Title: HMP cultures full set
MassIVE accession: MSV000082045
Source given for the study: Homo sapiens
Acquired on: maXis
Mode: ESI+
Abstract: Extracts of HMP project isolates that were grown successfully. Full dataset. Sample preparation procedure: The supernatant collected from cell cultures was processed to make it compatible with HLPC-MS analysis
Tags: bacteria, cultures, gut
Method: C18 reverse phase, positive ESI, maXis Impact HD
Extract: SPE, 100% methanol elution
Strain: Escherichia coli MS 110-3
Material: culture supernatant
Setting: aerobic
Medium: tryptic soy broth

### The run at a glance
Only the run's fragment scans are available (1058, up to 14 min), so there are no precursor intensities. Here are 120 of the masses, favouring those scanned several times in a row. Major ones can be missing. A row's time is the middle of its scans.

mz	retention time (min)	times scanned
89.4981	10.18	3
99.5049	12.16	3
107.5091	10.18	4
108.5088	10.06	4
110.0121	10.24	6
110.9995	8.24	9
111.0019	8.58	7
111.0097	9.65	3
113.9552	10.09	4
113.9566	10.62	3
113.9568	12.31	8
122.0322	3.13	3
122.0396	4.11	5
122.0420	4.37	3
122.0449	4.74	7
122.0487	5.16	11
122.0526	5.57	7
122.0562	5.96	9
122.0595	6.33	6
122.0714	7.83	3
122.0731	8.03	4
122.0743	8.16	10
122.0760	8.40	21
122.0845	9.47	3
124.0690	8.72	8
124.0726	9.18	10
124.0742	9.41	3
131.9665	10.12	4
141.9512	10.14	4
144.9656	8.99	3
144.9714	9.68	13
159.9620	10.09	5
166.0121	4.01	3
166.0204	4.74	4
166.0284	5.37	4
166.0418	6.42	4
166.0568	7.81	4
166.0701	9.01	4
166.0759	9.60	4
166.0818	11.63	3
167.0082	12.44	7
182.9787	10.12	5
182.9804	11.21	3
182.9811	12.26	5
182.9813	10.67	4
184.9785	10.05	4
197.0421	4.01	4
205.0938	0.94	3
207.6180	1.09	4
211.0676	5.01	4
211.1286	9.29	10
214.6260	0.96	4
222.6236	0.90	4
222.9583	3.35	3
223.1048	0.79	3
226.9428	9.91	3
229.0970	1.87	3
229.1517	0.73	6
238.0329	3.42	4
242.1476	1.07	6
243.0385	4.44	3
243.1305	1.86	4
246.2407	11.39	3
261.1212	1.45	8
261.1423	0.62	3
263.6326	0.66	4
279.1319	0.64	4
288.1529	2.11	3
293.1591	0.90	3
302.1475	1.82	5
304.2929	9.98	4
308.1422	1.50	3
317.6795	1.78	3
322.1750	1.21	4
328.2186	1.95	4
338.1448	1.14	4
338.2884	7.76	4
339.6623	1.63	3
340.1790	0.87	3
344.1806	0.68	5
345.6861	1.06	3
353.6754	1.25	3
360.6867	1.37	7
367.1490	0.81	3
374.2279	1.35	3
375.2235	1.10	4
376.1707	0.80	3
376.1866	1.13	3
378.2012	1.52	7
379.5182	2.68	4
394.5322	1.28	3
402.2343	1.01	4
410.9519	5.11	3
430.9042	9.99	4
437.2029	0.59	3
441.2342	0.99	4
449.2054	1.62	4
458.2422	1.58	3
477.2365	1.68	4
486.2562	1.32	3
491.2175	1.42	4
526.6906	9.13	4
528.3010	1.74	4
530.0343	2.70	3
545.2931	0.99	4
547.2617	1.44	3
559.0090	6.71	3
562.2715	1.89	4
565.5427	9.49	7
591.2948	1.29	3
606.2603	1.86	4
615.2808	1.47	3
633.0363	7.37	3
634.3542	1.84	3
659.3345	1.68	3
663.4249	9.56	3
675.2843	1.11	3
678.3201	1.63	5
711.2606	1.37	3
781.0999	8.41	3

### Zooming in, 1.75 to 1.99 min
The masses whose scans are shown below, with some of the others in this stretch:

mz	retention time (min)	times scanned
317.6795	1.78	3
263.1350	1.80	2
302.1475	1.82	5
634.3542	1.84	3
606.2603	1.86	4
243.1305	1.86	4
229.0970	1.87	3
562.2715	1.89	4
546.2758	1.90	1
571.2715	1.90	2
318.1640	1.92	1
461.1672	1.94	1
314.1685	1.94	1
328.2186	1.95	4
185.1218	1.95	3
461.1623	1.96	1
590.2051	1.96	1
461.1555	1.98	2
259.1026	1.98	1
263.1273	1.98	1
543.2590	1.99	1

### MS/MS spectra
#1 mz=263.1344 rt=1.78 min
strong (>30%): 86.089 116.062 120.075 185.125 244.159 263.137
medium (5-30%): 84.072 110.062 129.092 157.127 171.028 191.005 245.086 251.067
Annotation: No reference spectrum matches. No confident formula.

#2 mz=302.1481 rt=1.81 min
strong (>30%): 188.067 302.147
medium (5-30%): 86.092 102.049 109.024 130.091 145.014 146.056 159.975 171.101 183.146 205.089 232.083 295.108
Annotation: Ion formula probably C16H20N3O3+. This scan alone may not settle the call.

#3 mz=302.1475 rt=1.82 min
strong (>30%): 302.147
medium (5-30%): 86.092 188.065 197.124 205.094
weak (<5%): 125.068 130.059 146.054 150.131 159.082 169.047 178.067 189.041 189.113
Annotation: Ion formula probably C16H20N3O3+. This scan alone may not settle the call.

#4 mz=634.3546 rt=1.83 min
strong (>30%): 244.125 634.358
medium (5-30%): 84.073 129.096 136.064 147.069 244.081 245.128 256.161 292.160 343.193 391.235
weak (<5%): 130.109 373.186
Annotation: Ion formula probably C30H48N7O8+. This scan alone may not settle the call. Confidence 0.69.
Fragment ions:
m/z 147.069 C9H9NO+•
m/z 244.125 C5H18N5O6+
m/z 256.161 C7H22N5O5+
m/z 292.160 C10H22N5O5+
m/z 634.358 C30H48N7O8+ precursor

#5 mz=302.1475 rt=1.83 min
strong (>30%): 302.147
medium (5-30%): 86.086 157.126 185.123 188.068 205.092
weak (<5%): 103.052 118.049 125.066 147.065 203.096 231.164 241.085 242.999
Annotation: Ion formula probably C16H20N3O3+. This scan alone may not settle the call.

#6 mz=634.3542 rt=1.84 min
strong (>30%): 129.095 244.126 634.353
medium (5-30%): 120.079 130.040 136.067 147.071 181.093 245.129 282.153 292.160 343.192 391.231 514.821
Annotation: Ion formula probably C30H48N7O8+. This scan alone may not settle the call. Confidence 0.69.
Fragment ions:
m/z 130.040 C7H4N3+
m/z 181.093 C4H13N4O4+
m/z 244.126 C5H18N5O6+
m/z 292.160 C10H22N5O5+
m/z 634.353 C30H48N7O8+ precursor

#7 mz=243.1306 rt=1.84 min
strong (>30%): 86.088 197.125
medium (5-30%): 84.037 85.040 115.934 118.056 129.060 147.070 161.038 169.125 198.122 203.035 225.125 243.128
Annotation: Ion formula probably C6H19N4O6+. May be an in-source fragment. Confidence 0.83.
Fragment ions:
m/z 85.040 C3H5N2O+
m/z 197.125 C5H17N4O4+
m/z 243.128 C6H19N4O6+ precursor

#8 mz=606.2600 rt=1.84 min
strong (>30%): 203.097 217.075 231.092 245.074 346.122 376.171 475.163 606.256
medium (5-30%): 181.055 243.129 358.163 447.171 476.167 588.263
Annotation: C24H40N5O13+; most likely C24H39N5O13 as [M+H]+. No structure assigned. Confidence 0.94.
Fragment ions:
m/z 217.075 C15H9N2+
m/z 243.129 C6H19N4O6+
m/z 358.163 C17H26O8+•
m/z 376.171 C15H26N3O8+
m/z 447.171 C17H27N4O10+
m/z 475.163 C18H27N4O11+
m/z 606.256 C24H40N5O13+ precursor

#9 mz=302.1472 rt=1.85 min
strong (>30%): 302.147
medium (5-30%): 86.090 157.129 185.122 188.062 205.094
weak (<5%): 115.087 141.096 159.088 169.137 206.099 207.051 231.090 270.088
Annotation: Ion formula probably C16H20N3O3+. This scan alone may not settle the call.

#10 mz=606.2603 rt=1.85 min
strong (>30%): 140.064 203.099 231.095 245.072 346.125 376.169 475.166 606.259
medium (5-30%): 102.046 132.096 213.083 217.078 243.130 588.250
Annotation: C24H40N5O13+; most likely C24H39N5O13 as [M+H]+. No structure assigned. Confidence 0.97.
Fragment ions:
m/z 102.046 C8H6+•
m/z 213.083 C4H13N4O6+
m/z 231.095 C7H13N5O4+•
m/z 243.130 C6H19N4O6+
m/z 346.125 C13H20N3O8+
m/z 588.250 C24H38N5O12+
m/z 606.259 C24H40N5O13+ precursor

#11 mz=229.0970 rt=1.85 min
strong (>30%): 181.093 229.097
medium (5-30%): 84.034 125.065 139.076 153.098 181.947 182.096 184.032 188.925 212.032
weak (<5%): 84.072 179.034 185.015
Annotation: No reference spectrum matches. No confident formula. Neutral losses: CH4S to 181.093. Low-mass fragments fit 139.076 C8H11O2+.

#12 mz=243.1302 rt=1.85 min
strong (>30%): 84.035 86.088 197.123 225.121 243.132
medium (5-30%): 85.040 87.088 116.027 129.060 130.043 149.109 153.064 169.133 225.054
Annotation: Ion formula probably C6H19N4O6+. May be an in-source fragment. Much of the strong signal is not assigned to this ion.

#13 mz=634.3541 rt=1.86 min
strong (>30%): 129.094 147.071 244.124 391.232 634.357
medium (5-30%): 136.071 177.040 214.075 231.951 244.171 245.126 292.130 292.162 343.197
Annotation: Ion formula probably C30H48N7O8+. This scan alone may not settle the call. Confidence 0.69.
Fragment ions:
m/z 136.071 C3H10N3O3+
m/z 244.124 C5H18N5O6+
m/z 343.197 C15H27N4O5+
m/z 634.357 C30H48N7O8+ precursor

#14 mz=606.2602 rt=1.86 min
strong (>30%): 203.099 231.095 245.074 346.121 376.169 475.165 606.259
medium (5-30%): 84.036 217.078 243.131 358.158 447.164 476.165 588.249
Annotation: C24H40N5O13+; most likely C24H39N5O13 as [M+H]+. No structure assigned. Confidence 0.95.
Ranked candidates for C24H39N5O13 [M+H]+:
CCC(C)C(NC(=O)C(CCC(=O)O)NC(=O)C(CC(=O)O)NC(=O)C(CCC(=O)O)NC(=O)C(N)C(C)O)C(=O)O (in silico) (6%)
CC(C)CC(NC(=O)C(CCC(=O)O)NC(=O)C(CC(=O)O)NC(=O)C(CCC(=O)O)NC(=O)C(N)C(C)O)C(=O)O (in silico) (4%)
not listed (90%)
Fragment ions:
m/z 231.095 C7H13N5O4+•
m/z 243.131 C6H19N4O6+
m/z 475.165 C18H27N4O11+
m/z 476.165 C22H26N3O9+
m/z 588.249 C24H38N5O12+
m/z 606.259 C24H40N5O13+ precursor

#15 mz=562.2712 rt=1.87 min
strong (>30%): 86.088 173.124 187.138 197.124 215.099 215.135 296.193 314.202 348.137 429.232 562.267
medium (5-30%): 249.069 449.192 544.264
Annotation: C23H40N5O11+; most likely C23H39N5O11 as [M+H]+. No structure assigned. This scan alone may not settle the call. Confidence 0.85.
Fragment ions:
m/z 197.124 C5H17N4O4+
m/z 215.099 C4H15N4O6+
m/z 314.202 C10H28N5O6+
m/z 449.192 C22H29N2O8+
m/z 544.264 C23H38N5O10+
m/z 562.267 C23H40N5O11+ precursor

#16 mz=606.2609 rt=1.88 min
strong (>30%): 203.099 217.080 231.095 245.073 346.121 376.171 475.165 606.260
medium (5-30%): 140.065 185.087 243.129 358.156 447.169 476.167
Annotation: C24H40N5O13+; most likely C24H39N5O13 as [M+H]+. No structure assigned. Confidence 0.98.
Fragment ions:
m/z 231.095 C7H13N5O4+•
m/z 243.129 C6H19N4O6+
m/z 245.073 C4H13N4O8+
m/z 358.156 C10H24N5O9+
m/z 376.171 C15H26N3O8+
m/z 447.169 C17H27N4O10+
m/z 475.165 C18H27N4O11+
m/z 606.260 C24H40N5O13+ precursor

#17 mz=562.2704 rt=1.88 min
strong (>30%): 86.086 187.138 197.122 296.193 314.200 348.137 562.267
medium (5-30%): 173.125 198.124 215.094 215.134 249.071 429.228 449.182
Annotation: C23H40N5O11+; most likely C23H39N5O11 as [M+H]+. No structure assigned. Confidence 0.92. Class: Carboxylic acids and derivatives. This scan alone may not settle the call.
Fragment ions:
m/z 197.122 C5H17N4O4+
m/z 215.094 C13H13NO2+•
m/z 296.193 C10H26N5O5+
m/z 314.200 C10H28N5O6+
m/z 562.267 C23H40N5O11+ precursor

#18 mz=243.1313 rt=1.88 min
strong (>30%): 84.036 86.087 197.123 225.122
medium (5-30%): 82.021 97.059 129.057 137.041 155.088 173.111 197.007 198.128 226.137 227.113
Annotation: Ion formula probably C6H19N4O6+. May be an in-source fragment.

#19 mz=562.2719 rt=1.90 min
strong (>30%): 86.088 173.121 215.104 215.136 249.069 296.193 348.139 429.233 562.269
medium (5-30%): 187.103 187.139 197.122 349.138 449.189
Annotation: C23H40N5O11+; most likely C23H39N5O11 as [M+H]+. No structure assigned. This scan alone may not settle the call. Confidence 0.77.
Fragment ions:
m/z 215.104 C9H15N2O4+
m/z 296.193 C10H26N5O5+
m/z 348.139 C13H22N3O8+
m/z 562.269 C23H40N5O11+ precursor

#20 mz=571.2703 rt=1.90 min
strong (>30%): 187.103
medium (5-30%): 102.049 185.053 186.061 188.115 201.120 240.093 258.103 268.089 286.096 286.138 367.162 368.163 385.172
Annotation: Ion formula probably C24H39N6O10+. This scan alone may not settle the call.

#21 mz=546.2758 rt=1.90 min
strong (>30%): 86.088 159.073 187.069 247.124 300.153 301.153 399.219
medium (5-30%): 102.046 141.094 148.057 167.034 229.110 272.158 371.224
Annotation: C23H40N5O10+; most likely C23H39N5O10 as [M+H]+. No structure assigned. This scan alone may not settle the call. Confidence 0.77.
Fragment ions:
m/z 102.046 C8H6+•
m/z 187.069 C5H9N5O3+•
m/z 229.110 C14H15NO2+•
m/z 272.158 C12H22N3O4+
m/z 300.153 C13H22N3O5+
m/z 301.153 C14H23NO6+•
m/z 371.224 C16H35O9+
m/z 399.219 C17H35O10+

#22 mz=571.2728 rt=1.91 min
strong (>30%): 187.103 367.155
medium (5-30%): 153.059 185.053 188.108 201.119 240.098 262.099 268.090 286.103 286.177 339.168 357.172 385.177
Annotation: C24H39N6O10+; most likely C24H38N6O10 as [M+H]+. No structure assigned.

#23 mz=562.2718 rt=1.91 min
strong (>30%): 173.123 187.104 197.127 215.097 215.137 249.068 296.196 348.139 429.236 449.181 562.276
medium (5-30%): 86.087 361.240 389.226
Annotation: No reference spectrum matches. Candidate ion formulas, none certain: C32H40N3O4S+, score 0.08.

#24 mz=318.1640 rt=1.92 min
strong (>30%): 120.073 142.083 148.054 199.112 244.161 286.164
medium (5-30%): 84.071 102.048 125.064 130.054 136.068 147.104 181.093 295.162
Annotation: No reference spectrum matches. No confident formula.

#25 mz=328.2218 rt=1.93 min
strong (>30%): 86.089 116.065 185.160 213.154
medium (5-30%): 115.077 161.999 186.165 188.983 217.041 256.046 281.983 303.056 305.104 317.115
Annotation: The ion is C16H30N3O4+. This scan alone may not settle the call. Much of the strong signal is not assigned to this ion.

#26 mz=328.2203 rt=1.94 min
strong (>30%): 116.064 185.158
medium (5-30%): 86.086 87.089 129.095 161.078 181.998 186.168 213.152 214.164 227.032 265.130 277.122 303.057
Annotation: The ion is C16H30N3O4+. This scan alone may not settle the call. Much of the strong signal is not assigned to this ion.

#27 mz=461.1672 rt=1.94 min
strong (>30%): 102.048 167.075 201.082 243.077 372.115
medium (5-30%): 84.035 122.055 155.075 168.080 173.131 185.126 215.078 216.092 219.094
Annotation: C18H29N4O8S+; most likely C18H28N4O8S as [M+H]+. No structure assigned. Confidence 0.78.
Ranked candidates for C18H28N4O8S [M+H]+:
CSCCC(NC(=O)C1CCC(=O)N1)C(=O)NC(CCC(=O)O)C(=O)NC(C)C(=O)O (in silico) (21%)
not listed (79%)
Fragment ions:
m/z 167.075 C9H13NS+•
m/z 173.131 C13H17+
m/z 215.078 C7H11N4O4+
m/z 219.094 C12H15N2S+
m/z 243.077 C13H11N2O3+

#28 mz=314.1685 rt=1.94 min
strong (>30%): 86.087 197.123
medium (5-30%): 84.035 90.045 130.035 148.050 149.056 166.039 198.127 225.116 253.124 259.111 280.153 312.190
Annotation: Ion formula probably C14H24N3O5+. This scan alone may not settle the call. Much of the strong signal is not assigned to this ion.

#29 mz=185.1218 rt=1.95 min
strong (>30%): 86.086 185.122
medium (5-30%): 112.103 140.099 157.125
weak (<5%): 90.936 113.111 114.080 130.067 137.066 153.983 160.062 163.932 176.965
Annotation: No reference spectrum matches. No confident formula. Neutral losses: CO to 157.125, CH3NO to 140.099.

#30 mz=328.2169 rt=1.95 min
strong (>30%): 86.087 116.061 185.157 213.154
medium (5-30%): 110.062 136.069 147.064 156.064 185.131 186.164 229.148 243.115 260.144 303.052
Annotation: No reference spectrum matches. No confident formula.

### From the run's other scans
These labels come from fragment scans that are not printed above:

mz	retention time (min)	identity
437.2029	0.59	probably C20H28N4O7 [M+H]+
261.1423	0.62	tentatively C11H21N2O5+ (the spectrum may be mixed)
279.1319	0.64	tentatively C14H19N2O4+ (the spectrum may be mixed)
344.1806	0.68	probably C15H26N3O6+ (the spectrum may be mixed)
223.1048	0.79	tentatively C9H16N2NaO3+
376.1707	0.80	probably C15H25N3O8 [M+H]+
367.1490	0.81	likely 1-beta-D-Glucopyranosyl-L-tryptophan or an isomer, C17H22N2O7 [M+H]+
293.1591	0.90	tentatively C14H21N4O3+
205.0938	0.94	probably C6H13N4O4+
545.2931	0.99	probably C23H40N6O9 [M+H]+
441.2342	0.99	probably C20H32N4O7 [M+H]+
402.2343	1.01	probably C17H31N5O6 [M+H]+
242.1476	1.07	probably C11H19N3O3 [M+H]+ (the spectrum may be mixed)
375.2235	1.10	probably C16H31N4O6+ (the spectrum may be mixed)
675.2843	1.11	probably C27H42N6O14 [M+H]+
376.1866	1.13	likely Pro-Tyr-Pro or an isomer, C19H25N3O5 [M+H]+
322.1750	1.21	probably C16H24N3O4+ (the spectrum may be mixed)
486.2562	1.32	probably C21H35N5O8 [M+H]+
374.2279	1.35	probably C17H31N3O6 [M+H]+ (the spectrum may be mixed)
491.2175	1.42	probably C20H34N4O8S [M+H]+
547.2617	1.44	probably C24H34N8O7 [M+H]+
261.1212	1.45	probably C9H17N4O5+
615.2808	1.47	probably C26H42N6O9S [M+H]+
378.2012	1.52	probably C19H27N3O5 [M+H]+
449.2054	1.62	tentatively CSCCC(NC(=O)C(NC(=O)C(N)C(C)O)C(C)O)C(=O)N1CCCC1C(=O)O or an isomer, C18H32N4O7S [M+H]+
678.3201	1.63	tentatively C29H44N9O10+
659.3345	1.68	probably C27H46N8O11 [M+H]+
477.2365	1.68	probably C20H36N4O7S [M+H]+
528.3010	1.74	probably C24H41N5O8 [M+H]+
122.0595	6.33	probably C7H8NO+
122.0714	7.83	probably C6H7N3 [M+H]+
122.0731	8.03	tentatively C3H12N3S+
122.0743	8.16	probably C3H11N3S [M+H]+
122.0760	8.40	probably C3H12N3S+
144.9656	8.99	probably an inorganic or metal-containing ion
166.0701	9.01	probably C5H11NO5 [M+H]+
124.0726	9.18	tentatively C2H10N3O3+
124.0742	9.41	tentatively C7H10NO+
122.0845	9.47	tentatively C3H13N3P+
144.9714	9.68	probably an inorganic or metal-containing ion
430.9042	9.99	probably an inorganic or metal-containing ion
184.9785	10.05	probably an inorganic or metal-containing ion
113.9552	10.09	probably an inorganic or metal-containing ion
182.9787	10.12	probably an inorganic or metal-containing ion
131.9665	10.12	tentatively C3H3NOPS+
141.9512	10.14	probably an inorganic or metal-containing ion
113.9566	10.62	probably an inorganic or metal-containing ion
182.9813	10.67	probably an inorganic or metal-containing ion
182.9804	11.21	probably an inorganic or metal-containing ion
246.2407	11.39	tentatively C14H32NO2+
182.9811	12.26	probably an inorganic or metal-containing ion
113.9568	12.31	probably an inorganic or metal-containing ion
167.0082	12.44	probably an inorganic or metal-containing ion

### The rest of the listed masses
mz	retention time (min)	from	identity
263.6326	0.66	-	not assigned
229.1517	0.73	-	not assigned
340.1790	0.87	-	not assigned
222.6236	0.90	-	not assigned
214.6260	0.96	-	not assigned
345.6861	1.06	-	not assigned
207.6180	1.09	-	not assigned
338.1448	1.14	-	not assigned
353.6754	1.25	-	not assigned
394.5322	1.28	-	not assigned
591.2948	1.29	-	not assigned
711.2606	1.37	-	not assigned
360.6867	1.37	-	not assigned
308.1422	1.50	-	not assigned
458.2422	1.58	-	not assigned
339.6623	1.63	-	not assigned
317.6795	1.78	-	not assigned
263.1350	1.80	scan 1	not assigned
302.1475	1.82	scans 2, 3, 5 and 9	tentatively C16H20N3O3+
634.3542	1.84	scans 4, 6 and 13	tentatively C30H48N7O8+
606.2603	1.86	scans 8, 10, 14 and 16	probably C24H39N5O13 [M+H]+
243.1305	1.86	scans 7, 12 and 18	tentatively C6H19N4O6+
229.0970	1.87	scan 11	not assigned
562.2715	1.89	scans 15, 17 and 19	probably C23H39N5O11 [M+H]+
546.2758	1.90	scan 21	probably C23H39N5O10 [M+H]+
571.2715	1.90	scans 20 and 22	probably C24H38N6O10 [M+H]+
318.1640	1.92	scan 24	not assigned
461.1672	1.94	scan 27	probably C18H28N4O8S [M+H]+
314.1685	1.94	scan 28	tentatively C14H24N3O5+ (the spectrum may be mixed)
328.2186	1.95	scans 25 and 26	probably C16H30N3O4+ (the spectrum may be mixed)
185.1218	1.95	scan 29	not assigned
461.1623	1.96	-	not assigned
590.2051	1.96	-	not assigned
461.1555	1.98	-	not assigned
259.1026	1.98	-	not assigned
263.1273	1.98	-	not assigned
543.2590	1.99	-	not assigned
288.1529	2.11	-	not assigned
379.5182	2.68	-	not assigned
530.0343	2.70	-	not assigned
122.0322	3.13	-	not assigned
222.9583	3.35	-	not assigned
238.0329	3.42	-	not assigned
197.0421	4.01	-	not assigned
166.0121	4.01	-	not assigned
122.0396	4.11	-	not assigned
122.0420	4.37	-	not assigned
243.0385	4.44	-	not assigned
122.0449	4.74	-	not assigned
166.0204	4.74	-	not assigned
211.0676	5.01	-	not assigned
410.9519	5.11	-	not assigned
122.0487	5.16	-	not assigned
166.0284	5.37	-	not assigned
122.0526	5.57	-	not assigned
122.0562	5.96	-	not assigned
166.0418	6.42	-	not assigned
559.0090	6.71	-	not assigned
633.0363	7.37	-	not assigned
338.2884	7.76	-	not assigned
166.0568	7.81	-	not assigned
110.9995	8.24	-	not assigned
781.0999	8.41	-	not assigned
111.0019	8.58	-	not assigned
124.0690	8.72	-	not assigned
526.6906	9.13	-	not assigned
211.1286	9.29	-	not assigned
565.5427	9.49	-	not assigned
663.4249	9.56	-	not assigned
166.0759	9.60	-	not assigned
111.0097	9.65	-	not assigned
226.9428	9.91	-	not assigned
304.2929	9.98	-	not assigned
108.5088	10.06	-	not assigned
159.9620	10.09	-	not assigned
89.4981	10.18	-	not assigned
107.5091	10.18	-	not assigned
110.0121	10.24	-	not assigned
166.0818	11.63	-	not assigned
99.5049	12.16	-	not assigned